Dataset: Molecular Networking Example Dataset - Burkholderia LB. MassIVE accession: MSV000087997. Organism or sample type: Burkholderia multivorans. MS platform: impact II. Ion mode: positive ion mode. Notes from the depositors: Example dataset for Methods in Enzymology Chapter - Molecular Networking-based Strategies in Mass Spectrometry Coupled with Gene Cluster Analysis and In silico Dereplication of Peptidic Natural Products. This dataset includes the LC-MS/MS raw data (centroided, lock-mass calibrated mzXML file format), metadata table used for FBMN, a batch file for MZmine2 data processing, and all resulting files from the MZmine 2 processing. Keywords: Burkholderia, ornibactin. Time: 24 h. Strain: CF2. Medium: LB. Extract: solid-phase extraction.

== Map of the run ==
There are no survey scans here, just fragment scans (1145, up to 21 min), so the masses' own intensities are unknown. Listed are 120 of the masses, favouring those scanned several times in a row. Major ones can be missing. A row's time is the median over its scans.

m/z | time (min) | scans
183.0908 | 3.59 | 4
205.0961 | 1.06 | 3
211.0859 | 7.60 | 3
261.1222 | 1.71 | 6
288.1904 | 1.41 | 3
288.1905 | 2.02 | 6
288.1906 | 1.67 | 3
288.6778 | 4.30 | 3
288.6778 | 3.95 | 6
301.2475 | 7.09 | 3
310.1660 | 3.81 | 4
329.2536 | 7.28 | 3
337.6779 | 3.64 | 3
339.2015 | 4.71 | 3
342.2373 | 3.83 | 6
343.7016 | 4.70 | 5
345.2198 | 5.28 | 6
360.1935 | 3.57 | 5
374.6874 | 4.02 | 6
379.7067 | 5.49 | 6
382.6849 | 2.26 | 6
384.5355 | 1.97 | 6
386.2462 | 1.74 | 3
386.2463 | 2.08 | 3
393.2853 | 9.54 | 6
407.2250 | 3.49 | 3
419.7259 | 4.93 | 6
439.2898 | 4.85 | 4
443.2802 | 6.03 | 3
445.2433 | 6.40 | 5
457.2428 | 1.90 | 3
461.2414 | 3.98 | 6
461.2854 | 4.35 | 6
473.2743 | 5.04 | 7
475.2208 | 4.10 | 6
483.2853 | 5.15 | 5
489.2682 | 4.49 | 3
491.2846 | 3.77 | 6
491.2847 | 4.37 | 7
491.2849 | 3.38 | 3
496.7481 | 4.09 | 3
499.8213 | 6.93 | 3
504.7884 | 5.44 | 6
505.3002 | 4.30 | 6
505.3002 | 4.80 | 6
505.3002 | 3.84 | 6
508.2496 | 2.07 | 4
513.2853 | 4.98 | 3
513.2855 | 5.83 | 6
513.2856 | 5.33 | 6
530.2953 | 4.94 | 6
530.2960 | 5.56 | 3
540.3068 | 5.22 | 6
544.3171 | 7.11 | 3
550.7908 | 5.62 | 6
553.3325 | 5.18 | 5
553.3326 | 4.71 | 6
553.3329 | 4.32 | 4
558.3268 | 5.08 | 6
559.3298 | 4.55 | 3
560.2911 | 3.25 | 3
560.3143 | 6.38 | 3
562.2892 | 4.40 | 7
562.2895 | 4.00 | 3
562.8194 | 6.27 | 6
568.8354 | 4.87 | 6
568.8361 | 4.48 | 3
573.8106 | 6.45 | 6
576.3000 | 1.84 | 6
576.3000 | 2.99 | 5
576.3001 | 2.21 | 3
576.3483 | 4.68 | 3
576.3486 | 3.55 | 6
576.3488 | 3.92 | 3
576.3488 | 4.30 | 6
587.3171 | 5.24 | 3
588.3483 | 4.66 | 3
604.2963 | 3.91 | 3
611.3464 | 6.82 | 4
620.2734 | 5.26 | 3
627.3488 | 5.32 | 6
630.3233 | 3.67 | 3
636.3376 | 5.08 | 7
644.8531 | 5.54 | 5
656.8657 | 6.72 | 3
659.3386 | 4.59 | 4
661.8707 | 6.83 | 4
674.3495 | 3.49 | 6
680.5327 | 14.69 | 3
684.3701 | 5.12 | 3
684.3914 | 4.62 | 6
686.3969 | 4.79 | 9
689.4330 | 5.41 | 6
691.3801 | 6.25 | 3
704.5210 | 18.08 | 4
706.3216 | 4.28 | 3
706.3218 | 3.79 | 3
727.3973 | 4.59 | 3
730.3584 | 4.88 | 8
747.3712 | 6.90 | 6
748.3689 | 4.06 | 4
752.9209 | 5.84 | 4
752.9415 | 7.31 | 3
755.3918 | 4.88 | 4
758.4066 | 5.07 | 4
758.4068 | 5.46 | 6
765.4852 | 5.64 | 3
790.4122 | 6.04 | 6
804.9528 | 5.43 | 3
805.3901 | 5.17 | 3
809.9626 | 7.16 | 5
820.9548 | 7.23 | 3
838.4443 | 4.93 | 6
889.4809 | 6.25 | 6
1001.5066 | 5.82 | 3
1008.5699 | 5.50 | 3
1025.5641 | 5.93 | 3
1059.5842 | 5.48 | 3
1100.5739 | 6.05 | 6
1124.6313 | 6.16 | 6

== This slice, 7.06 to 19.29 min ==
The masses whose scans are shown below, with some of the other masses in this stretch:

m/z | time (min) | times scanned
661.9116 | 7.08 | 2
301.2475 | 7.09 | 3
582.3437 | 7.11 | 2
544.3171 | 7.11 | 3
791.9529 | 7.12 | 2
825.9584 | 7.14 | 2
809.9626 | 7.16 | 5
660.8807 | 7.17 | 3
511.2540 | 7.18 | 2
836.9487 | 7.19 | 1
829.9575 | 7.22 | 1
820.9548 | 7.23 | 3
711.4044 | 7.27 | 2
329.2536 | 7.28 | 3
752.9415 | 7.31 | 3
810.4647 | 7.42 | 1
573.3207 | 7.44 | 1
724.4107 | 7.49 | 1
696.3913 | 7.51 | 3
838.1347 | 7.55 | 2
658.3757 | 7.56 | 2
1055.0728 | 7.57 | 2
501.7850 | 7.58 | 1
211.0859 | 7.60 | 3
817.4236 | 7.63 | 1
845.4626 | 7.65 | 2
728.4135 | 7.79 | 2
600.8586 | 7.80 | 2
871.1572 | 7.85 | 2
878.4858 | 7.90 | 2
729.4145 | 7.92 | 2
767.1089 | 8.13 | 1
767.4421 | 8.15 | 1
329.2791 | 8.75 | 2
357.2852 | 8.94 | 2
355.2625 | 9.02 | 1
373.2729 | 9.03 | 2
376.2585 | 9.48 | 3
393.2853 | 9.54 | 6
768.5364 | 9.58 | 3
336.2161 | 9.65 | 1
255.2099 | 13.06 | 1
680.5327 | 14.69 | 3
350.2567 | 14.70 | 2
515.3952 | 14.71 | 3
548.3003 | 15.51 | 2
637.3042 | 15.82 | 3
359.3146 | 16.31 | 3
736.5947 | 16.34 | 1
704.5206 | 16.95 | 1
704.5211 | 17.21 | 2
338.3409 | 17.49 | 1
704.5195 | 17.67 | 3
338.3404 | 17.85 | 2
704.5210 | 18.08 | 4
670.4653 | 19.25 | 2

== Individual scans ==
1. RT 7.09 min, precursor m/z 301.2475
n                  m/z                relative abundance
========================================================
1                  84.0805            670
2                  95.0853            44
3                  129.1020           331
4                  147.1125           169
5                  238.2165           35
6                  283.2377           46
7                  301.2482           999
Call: [M+H]+ of Lys-C10:0 (C16H32N2O3); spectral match. CCCCCCCCCC(=O)NC(CCCCN)C(=O)O Alternative with the same formula: C10:0 N-Acyl Lysine (CCCCCCCCCC(=O)NCCCCC(N)C(=O)O).
Assigned peaks:
- 84.0805 C5H10N+
- 95.0853 C7H11+
- 129.1020 C6H13N2O+
- 147.1125 C6H15N2O2+
- 238.2165 C15H28NO+
- 283.2377 C16H31N2O2+
- 301.2482 C16H33N2O3+ (precursor)

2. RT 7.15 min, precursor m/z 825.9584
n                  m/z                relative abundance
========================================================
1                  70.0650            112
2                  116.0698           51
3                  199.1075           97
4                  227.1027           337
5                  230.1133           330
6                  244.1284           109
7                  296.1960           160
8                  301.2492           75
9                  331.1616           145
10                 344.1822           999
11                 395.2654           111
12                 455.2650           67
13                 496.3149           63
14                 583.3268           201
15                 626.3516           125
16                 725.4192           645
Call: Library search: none. Formula: undetermined. Fragments with one fitting formula: 116.0698 C5H10NO2+, 70.0650 C4H8N+.

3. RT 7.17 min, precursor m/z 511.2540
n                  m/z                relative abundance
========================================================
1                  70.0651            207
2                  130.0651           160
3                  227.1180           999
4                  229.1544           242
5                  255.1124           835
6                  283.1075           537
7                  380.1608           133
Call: Likely formula C27H34N4O6 ([M+H]+, ion C27H35N4O6+).
Assigned peaks:
- 70.0651 C4H8N+
- 130.0651 C9H8N+
- 227.1180 C14H15N2O+
- 229.1544 C11H21N2O3+
- 255.1124 C15H15N2O2+
- 283.1075 C16H15N2O3+
- 380.1608 C21H22N3O4+

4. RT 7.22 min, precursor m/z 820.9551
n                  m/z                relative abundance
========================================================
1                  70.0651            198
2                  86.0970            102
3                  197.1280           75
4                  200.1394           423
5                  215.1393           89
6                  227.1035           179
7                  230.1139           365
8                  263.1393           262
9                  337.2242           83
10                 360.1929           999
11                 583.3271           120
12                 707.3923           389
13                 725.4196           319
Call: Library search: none. Formula: undetermined. Fragments with one fitting formula: 86.0970 C5H12N+, 70.0651 C4H8N+.

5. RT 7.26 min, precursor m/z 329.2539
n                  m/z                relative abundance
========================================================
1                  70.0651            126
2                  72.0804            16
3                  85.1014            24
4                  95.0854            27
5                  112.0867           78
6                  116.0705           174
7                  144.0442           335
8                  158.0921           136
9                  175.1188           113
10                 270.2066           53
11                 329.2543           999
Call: Likely formula C16H32N4O3 ([M+H]+, ion C16H33N4O3+). Class: Carboxylic acids and derivatives.
Assigned peaks:
- 70.0651 C4H8N+
- 72.0804 C4H10N+
- 85.1014 C6H13+
- 95.0854 C7H11+
- 112.0867 C5H10N3+
- 116.0705 C5H10NO2+
- 144.0442 C9H6NO+
- 158.0921 C6H12N3O2+
- 175.1188 C6H15N4O2+
- 270.2066 C15H28NO3+
- 329.2543 C16H33N4O3+ (precursor)

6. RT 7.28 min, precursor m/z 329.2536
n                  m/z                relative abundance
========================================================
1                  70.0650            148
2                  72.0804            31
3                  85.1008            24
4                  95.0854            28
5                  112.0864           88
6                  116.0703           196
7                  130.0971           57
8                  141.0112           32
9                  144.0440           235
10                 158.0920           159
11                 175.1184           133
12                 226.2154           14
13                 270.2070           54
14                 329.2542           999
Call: Likely formula C16H32N4O3 ([M+H]+, ion C16H33N4O3+). Class: Carboxylic acids and derivatives.
Ranked candidates for C16H32N4O3 [M+H]+:
- C10:0 N-Acyl Arginine, CCCCCCCCCC(=O)NC(CCCNC(=N)N)C(=O)O (in silico), p=13%
- not listed, p=87%
Assigned peaks:
- 70.0650 C4H8N+
- 72.0804 C4H10N+
- 85.1008 C6H13+
- 95.0854 C7H11+
- 112.0864 C5H10N3+
- 116.0703 C5H10NO2+
- 130.0971 C5H12N3O+
- 144.0440 C9H6NO+
- 158.0920 C6H12N3O2+
- 175.1184 C6H15N4O2+
- 226.2154 C14H28NO+
- 270.2070 C15H28NO3+
- 329.2542 C16H33N4O3+ (precursor)

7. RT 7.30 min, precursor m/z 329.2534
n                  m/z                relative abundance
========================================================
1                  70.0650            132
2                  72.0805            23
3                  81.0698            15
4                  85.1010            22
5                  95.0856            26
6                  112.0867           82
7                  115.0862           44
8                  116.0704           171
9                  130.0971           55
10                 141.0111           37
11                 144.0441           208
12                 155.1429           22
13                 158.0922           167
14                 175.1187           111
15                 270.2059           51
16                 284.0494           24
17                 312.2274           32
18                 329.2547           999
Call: Tentatively C10:0 N-Acyl Arginine, CCCCCCCCCC(=O)NC(CCCNC(=N)N)C(=O)O or a related isomer (C16H32N4O3, [M+H]+). This structure is predicted, not taken from a compound database. Class: Carboxylic acids and derivatives.
Assigned peaks:
- 70.0650 C4H8N+
- 72.0805 C4H10N+
- 81.0698 C6H9+
- 85.1010 C6H13+
- 95.0856 C7H11+
- 112.0867 C5H10N3+
- 115.0862 C5H11N2O+
- 116.0704 C5H10NO2+
- 130.0971 C5H12N3O+
- 144.0441 C9H6NO+
- 155.1429 C10H19O+
- 158.0922 C6H12N3O2+
- 175.1187 C6H15N4O2+
- 270.2059 C15H28NO3+
- 312.2274 C16H30N3O3+
- 329.2547 C16H33N4O3+ (precursor)

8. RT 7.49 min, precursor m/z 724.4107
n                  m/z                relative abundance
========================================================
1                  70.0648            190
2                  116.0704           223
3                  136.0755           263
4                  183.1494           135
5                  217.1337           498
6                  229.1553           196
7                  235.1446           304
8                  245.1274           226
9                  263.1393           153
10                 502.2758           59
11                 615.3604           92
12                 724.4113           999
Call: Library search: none. Formula: undetermined. Fragments with one fitting formula: 136.0755 C8H10NO+, 116.0704 C5H10NO2+, 70.0648 C4H8N+.

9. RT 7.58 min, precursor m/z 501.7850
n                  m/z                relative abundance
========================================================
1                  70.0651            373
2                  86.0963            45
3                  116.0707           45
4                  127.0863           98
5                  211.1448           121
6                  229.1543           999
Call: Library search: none. Formula: undetermined. Fragments with one fitting formula: 127.0863 C6H11N2O+, 70.0651 C4H8N+.

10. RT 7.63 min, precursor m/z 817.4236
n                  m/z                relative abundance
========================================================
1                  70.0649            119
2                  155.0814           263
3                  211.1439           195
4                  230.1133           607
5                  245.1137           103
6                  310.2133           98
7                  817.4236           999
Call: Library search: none. Formula: undetermined. Fragments with one fitting formula: 155.0814 C7H11N2O2+, 70.0649 C4H8N+.

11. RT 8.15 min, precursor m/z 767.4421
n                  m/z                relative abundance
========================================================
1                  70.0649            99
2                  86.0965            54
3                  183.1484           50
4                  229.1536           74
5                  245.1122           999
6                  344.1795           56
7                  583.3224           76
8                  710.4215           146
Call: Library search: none. Formula: undetermined. Fragments with one fitting formula: 86.0965 C5H12N+, 70.0649 C4H8N+.

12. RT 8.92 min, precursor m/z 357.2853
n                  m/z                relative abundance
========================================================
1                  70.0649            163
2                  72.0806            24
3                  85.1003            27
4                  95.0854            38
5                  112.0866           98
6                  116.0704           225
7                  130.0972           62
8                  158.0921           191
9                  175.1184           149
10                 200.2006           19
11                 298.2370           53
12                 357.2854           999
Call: [M+H]+ of C18H36N4O3. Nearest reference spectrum Arg-C12:0, CCCCCCCCCCCC(=O)NC(CCCN=C(N)N)C(=O)O; the fit is partial, so an isomer is as likely. The spectrum does not place double bonds or branches.
Assigned peaks:
- 70.0649 C4H8N+
- 72.0806 C4H10N+
- 85.1003 C6H13+
- 95.0854 C7H11+
- 112.0866 C5H10N3+
- 116.0704 C5H10NO2+
- 130.0972 C5H12N3O+
- 158.0921 C6H12N3O2+
- 175.1184 C6H15N4O2+
- 200.2006 C12H26NO+
- 298.2370 C17H32NO3+
- 357.2854 C18H37N4O3+ (precursor)

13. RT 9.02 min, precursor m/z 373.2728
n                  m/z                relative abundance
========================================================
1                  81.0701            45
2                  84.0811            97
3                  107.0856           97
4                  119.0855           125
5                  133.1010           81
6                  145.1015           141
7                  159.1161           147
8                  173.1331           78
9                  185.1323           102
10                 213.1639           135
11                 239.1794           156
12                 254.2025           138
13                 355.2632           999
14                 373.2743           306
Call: The ion is C24H37O3+. Class: Steroids and steroid derivatives.
Assigned peaks:
- 81.0701 C6H9+
- 107.0856 C8H11+
- 119.0855 C9H11+
- 133.1010 C10H13+
- 145.1015 C11H13+
- 159.1161 C12H15+
- 185.1323 C14H17+
- 213.1639 C16H21+
- 239.1794 C18H23+
- 254.2025 C19H26+•
- 355.2632 C24H35O2+
- 373.2743 C24H37O3+ (precursor)

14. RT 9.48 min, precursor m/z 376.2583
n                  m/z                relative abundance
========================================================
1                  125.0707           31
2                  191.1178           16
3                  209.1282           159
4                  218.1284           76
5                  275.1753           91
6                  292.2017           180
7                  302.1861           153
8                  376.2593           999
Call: The ion is C21H34N3O3+. Class: Benzene and substituted derivatives.
Assigned peaks:
- 125.0707 C6H9N2O+
- 191.1178 C11H15N2O+
- 209.1282 C11H17N2O2+
- 218.1284 C12H16N3O+
- 275.1753 C16H23N2O2+
- 292.2017 C16H26N3O2+
- 302.1861 C17H24N3O2+
- 376.2593 C21H34N3O3+ (precursor)

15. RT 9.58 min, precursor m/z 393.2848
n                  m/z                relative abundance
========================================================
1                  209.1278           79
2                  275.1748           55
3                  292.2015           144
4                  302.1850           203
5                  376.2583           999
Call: The ion is C21H37N4O3+. Class: Benzene and substituted derivatives.
Assigned peaks:
- 209.1278 C11H17N2O2+
- 275.1748 C16H23N2O2+
- 292.2015 C16H26N3O2+
- 376.2583 C21H34N3O3+

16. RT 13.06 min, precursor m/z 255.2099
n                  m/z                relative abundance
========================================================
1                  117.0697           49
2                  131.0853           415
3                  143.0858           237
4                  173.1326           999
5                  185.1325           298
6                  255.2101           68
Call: The ion is C19H27+.
Assigned peaks:
- 117.0697 C9H9+
- 131.0853 C10H11+
- 143.0858 C11H11+
- 173.1326 C13H17+
- 185.1325 C14H17+
- 255.2101 C19H27+ (precursor)

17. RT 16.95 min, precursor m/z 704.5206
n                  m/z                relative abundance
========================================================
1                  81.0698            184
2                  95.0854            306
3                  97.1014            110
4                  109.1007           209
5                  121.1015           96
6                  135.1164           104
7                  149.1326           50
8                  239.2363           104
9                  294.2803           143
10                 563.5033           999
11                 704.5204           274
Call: Lipid: PE 33:1 (C38H74NO8P, [M+H]+).
Assigned peaks:
- 81.0698 C6H9+
- 95.0854 C7H11+
- 97.1014 C7H13+
- 109.1007 C8H13+
- 121.1015 C9H13+
- 135.1164 C10H15+
- 149.1326 C11H17+
- 239.2363 C16H31O+
- 563.5033 C36H67O4+
- 704.5204 C38H75NO8P+ (precursor)

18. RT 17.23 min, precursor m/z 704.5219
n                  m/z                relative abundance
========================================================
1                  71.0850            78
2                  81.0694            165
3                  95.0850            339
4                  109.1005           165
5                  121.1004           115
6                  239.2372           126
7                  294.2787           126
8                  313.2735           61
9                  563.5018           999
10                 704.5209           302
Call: Fragments are those of a phosphatidylethanolamine. Mass fits PE 33:1, C38H74NO8P, as [M+H]+. Sum composition; the individual chains are not resolved.
Assigned peaks:
- 71.0850 C5H11+
- 81.0694 C6H9+
- 95.0850 C7H11+
- 109.1005 C8H13+
- 121.1004 C9H13+
- 239.2372 C16H31O+
- 294.2787 C19H36NO+
- 313.2735 C19H37O3+
- 563.5018 C36H67O4+
- 704.5209 C38H75NO8P+ (precursor)

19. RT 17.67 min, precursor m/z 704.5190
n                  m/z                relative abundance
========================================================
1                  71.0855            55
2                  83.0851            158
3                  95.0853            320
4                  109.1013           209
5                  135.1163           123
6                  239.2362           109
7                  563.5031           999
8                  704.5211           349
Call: Lipid: PE 33:1 (C38H74NO8P, [M+H]+).
Assigned peaks:
- 71.0855 C5H11+
- 83.0851 C6H11+
- 95.0853 C7H11+
- 109.1013 C8H13+
- 135.1163 C10H15+
- 239.2362 C16H31O+
- 563.5031 C36H67O4+
- 704.5211 C38H75NO8P+ (precursor)

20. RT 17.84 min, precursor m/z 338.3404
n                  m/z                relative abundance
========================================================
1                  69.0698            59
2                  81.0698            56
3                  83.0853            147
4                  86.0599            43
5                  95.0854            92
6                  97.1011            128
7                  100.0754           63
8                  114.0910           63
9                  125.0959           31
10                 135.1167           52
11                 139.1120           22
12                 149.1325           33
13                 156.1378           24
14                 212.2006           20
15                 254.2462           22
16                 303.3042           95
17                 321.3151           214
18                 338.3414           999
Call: Likely formula C22H43NO ([M+H]+, ion C22H44NO+). Class: Fatty Acyls.
Assigned peaks:
- 69.0698 C5H9+
- 81.0698 C6H9+
- 83.0853 C6H11+
- 86.0599 C4H8NO+
- 95.0854 C7H11+
- 97.1011 C7H13+
- 100.0754 C5H10NO+
- 114.0910 C6H12NO+
- 125.0959 C8H13O+
- 135.1167 C10H15+
- 139.1120 C9H15O+
- 149.1325 C11H17+
- 156.1378 C9H18NO+
- 212.2006 C13H26NO+
- 254.2462 C16H32NO+
- 303.3042 C22H39+
- 321.3151 C22H41O+
- 338.3414 C22H44NO+ (precursor)

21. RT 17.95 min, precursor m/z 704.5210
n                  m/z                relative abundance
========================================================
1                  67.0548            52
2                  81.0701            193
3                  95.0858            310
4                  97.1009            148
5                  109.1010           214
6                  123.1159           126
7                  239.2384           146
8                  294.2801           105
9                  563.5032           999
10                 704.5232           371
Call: Lipid: PE 33:1 (C38H74NO8P, [M+H]+).
Assigned peaks:
- 67.0548 C5H7+
- 81.0701 C6H9+
- 95.0858 C7H11+
- 97.1009 C7H13+
- 109.1010 C8H13+
- 123.1159 C9H15+
- 563.5032 C36H67O4+
- 704.5232 C38H75NO8P+ (precursor)

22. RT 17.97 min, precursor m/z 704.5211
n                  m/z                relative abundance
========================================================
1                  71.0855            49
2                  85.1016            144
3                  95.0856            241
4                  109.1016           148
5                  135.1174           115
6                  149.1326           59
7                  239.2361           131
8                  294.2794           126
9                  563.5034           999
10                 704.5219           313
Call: PE 33:1, C38H74NO8P, [M+H]+; phosphatidylethanolamine by its class-specific fragments.
Assigned peaks:
- 71.0855 C5H11+
- 85.1016 C6H13+
- 95.0856 C7H11+
- 109.1016 C8H13+
- 135.1174 C10H15+
- 149.1326 C11H17+
- 239.2361 C16H31O+
- 294.2794 C19H36NO+
- 563.5034 C36H67O4+
- 704.5219 C38H75NO8P+ (precursor)

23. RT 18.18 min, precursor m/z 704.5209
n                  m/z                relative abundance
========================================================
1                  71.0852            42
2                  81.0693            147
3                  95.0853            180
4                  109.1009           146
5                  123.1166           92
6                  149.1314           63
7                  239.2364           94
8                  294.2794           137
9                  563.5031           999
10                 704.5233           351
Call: Level 3: PE 33:1 | C38H74NO8P | [M+H]+.
Assigned peaks:
- 71.0852 C5H11+
- 81.0693 C6H9+
- 95.0853 C7H11+
- 109.1009 C8H13+
- 123.1166 C9H15+
- 149.1314 C11H17+
- 239.2364 C16H31O+
- 294.2794 C19H36NO+
- 563.5031 C36H67O4+
- 704.5233 C38H75NO8P+ (precursor)

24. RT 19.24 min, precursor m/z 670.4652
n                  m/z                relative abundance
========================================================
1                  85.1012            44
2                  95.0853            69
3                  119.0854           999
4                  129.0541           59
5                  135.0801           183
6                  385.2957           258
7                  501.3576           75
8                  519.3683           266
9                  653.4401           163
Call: Ion formula probably C40H64NO7+.
Assigned peaks:
- 85.1012 C6H13+
- 95.0853 C7H11+
- 119.0854 C9H11+
- 129.0541 C6H9O3+
- 135.0801 C9H11O+
- 385.2957 C22H41O5+
- 501.3576 C31H49O5+
- 519.3683 C31H51O6+
- 653.4401 C40H61O7+

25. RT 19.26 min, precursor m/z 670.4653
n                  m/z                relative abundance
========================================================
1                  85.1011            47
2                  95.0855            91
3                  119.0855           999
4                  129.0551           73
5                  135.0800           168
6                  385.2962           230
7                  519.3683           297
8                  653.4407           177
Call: Ion formula probably C40H64NO7+.
Assigned peaks:
- 85.1011 C6H13+
- 95.0855 C7H11+
- 119.0855 C9H11+
- 129.0551 C6H9O3+
- 135.0800 C9H11O+
- 385.2962 C25H39NO2+•
- 519.3683 C31H51O6+
- 653.4407 C40H61O7+

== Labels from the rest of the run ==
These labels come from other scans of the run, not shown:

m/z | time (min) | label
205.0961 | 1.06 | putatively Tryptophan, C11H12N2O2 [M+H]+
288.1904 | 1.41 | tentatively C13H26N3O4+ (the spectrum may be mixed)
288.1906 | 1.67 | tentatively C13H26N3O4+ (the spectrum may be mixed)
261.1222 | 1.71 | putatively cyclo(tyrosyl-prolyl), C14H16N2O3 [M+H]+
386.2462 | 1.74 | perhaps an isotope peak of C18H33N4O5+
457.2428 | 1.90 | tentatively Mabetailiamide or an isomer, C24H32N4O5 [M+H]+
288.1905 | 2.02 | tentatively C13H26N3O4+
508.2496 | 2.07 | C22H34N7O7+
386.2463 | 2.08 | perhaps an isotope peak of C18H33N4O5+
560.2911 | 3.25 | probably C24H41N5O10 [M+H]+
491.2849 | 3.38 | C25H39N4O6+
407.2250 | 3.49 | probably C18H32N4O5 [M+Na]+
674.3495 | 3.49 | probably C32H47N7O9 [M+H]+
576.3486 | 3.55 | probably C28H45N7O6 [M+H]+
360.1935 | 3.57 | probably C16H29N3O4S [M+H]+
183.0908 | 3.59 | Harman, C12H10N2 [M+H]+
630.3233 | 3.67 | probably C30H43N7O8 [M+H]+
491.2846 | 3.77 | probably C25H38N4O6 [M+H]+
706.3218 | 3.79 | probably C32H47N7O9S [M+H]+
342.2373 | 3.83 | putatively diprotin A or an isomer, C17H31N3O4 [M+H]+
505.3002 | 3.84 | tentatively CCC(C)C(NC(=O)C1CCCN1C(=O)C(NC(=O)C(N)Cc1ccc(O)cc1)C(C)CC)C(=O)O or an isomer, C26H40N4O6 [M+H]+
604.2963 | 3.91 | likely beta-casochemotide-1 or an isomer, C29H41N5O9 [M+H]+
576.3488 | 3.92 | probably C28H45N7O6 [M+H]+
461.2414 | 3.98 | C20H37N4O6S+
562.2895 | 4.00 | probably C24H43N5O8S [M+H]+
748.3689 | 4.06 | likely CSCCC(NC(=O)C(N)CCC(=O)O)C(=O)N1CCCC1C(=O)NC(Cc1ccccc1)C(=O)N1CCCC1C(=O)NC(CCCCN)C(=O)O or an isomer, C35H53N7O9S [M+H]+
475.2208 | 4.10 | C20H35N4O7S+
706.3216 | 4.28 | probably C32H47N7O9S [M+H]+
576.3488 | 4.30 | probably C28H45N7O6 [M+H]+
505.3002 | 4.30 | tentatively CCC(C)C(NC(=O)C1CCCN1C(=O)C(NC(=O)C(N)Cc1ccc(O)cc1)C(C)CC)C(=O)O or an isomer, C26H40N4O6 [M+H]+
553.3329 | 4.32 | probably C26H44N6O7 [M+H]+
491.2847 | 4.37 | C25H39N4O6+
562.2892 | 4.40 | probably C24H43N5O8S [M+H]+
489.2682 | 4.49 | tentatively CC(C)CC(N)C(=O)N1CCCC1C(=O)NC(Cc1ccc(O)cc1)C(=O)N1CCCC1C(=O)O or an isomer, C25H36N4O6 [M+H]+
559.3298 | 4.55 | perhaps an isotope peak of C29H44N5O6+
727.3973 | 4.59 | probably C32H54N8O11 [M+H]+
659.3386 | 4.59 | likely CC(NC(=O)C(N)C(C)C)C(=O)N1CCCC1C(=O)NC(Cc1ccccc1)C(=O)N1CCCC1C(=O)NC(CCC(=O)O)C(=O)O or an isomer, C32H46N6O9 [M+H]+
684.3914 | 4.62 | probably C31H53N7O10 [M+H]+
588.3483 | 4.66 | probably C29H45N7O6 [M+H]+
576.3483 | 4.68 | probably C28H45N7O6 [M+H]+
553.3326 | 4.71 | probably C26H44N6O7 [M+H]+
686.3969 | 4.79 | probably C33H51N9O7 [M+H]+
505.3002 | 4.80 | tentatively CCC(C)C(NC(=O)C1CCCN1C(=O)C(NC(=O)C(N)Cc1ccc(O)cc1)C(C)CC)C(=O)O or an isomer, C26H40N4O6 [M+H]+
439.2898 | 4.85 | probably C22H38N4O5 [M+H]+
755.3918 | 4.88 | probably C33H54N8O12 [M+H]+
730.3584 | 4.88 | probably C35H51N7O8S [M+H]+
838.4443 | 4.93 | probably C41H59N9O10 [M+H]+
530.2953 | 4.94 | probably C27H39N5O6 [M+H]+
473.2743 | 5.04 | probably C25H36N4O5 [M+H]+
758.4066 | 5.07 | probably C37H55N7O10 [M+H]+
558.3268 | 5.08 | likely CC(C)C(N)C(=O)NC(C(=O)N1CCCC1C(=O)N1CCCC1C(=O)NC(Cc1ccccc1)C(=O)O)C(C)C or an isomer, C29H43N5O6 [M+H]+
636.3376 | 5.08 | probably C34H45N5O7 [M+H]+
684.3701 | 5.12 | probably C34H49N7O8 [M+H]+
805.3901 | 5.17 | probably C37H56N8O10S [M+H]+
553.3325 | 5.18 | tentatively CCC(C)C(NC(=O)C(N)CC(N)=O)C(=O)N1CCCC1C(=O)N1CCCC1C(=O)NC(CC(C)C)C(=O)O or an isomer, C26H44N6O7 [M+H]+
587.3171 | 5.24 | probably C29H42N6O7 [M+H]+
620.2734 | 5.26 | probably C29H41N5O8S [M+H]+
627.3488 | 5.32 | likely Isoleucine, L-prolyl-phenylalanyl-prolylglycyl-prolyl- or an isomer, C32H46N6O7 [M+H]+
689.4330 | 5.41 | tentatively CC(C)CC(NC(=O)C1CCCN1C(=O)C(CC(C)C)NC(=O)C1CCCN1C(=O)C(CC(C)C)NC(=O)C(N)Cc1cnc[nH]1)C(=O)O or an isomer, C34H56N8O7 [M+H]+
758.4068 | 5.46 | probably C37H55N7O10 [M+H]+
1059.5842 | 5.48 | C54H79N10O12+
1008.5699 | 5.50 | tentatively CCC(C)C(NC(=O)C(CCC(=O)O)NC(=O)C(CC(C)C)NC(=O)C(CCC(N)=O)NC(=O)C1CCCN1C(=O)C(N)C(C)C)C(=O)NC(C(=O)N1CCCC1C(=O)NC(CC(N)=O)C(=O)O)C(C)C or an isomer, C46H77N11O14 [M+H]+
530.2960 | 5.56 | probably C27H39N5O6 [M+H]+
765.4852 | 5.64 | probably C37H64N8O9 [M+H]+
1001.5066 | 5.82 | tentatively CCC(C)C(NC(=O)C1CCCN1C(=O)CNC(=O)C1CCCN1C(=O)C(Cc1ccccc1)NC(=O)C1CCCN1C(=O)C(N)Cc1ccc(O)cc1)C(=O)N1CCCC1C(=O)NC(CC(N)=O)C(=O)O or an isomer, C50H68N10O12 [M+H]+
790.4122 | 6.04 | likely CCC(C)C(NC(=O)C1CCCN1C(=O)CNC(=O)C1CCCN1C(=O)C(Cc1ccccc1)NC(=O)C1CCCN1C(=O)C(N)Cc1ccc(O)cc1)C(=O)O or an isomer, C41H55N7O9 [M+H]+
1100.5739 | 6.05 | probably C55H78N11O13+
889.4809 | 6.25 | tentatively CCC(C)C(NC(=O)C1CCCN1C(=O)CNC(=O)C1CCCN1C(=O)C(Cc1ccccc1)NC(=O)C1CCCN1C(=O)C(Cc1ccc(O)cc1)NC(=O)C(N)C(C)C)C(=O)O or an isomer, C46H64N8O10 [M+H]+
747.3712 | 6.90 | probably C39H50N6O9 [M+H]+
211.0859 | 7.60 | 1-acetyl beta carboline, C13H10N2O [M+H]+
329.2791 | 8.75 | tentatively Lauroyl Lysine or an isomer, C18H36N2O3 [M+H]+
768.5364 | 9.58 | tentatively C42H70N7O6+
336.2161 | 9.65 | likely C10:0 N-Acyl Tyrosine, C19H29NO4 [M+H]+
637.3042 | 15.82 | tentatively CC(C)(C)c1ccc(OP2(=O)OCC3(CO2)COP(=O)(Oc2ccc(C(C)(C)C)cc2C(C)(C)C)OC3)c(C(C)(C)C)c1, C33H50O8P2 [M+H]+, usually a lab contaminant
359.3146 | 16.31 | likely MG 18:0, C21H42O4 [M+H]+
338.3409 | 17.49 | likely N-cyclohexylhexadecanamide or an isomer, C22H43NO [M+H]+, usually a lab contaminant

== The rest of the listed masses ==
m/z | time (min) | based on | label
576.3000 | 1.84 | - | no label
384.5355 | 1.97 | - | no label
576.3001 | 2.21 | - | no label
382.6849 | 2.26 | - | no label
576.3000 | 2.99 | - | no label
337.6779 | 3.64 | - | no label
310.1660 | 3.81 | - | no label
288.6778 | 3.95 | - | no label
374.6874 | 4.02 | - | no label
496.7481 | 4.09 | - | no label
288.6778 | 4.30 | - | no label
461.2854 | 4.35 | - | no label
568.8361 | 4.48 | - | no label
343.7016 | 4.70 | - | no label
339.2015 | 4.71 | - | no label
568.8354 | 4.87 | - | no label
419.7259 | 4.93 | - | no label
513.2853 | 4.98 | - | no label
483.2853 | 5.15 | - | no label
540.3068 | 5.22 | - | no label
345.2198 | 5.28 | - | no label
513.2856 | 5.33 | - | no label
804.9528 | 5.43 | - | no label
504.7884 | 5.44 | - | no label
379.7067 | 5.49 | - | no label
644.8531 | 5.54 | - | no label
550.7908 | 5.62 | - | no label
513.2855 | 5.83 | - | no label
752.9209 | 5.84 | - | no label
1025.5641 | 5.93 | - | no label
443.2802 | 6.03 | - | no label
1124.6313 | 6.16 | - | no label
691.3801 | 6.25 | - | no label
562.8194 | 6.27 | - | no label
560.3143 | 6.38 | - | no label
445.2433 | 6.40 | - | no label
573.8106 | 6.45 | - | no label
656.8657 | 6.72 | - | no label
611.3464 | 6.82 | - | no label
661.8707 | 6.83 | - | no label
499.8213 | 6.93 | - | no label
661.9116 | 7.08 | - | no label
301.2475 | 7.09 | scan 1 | putatively Lys-C10:0 or an isomer, C16H32N2O3 [M+H]+
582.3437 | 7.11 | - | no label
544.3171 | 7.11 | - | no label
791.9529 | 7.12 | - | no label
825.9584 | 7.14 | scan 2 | no label
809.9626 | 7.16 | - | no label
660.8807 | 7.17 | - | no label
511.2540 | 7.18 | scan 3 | probably C27H34N4O6 [M+H]+
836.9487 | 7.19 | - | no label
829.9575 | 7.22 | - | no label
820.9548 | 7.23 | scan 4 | no label
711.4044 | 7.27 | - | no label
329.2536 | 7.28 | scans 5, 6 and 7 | tentatively C10:0 N-Acyl Arginine or an isomer, C16H32N4O3 [M+H]+
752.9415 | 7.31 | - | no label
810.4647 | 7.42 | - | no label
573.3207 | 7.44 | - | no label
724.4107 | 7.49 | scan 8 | no label
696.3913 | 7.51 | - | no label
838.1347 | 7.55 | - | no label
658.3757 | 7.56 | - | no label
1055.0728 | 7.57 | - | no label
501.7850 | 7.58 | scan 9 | no label
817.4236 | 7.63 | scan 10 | no label
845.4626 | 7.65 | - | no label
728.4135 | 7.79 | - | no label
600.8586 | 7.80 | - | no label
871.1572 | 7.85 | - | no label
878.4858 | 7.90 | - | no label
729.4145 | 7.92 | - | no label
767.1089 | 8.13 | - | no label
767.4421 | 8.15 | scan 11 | no label
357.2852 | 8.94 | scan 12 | tentatively Arg-C12:0 or an isomer, C18H36N4O3 [M+H]+
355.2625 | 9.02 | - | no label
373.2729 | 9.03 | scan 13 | C24H37O3+
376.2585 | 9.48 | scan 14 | C21H34N3O3+
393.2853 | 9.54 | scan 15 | C21H37N4O3+
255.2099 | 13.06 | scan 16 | C19H27+
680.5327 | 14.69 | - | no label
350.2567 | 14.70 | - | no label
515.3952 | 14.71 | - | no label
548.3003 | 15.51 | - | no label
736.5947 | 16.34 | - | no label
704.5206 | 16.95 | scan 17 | PE 33:1, C38H74NO8P [M+H]+
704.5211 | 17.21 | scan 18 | PE 33:1, C38H74NO8P [M+H]+
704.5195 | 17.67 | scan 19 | PE 33:1, C38H74NO8P [M+H]+
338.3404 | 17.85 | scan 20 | probably C22H43NO [M+H]+
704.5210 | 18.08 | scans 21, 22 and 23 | PE 33:1, C38H74NO8P [M+H]+
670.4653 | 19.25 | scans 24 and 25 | tentatively C40H64NO7+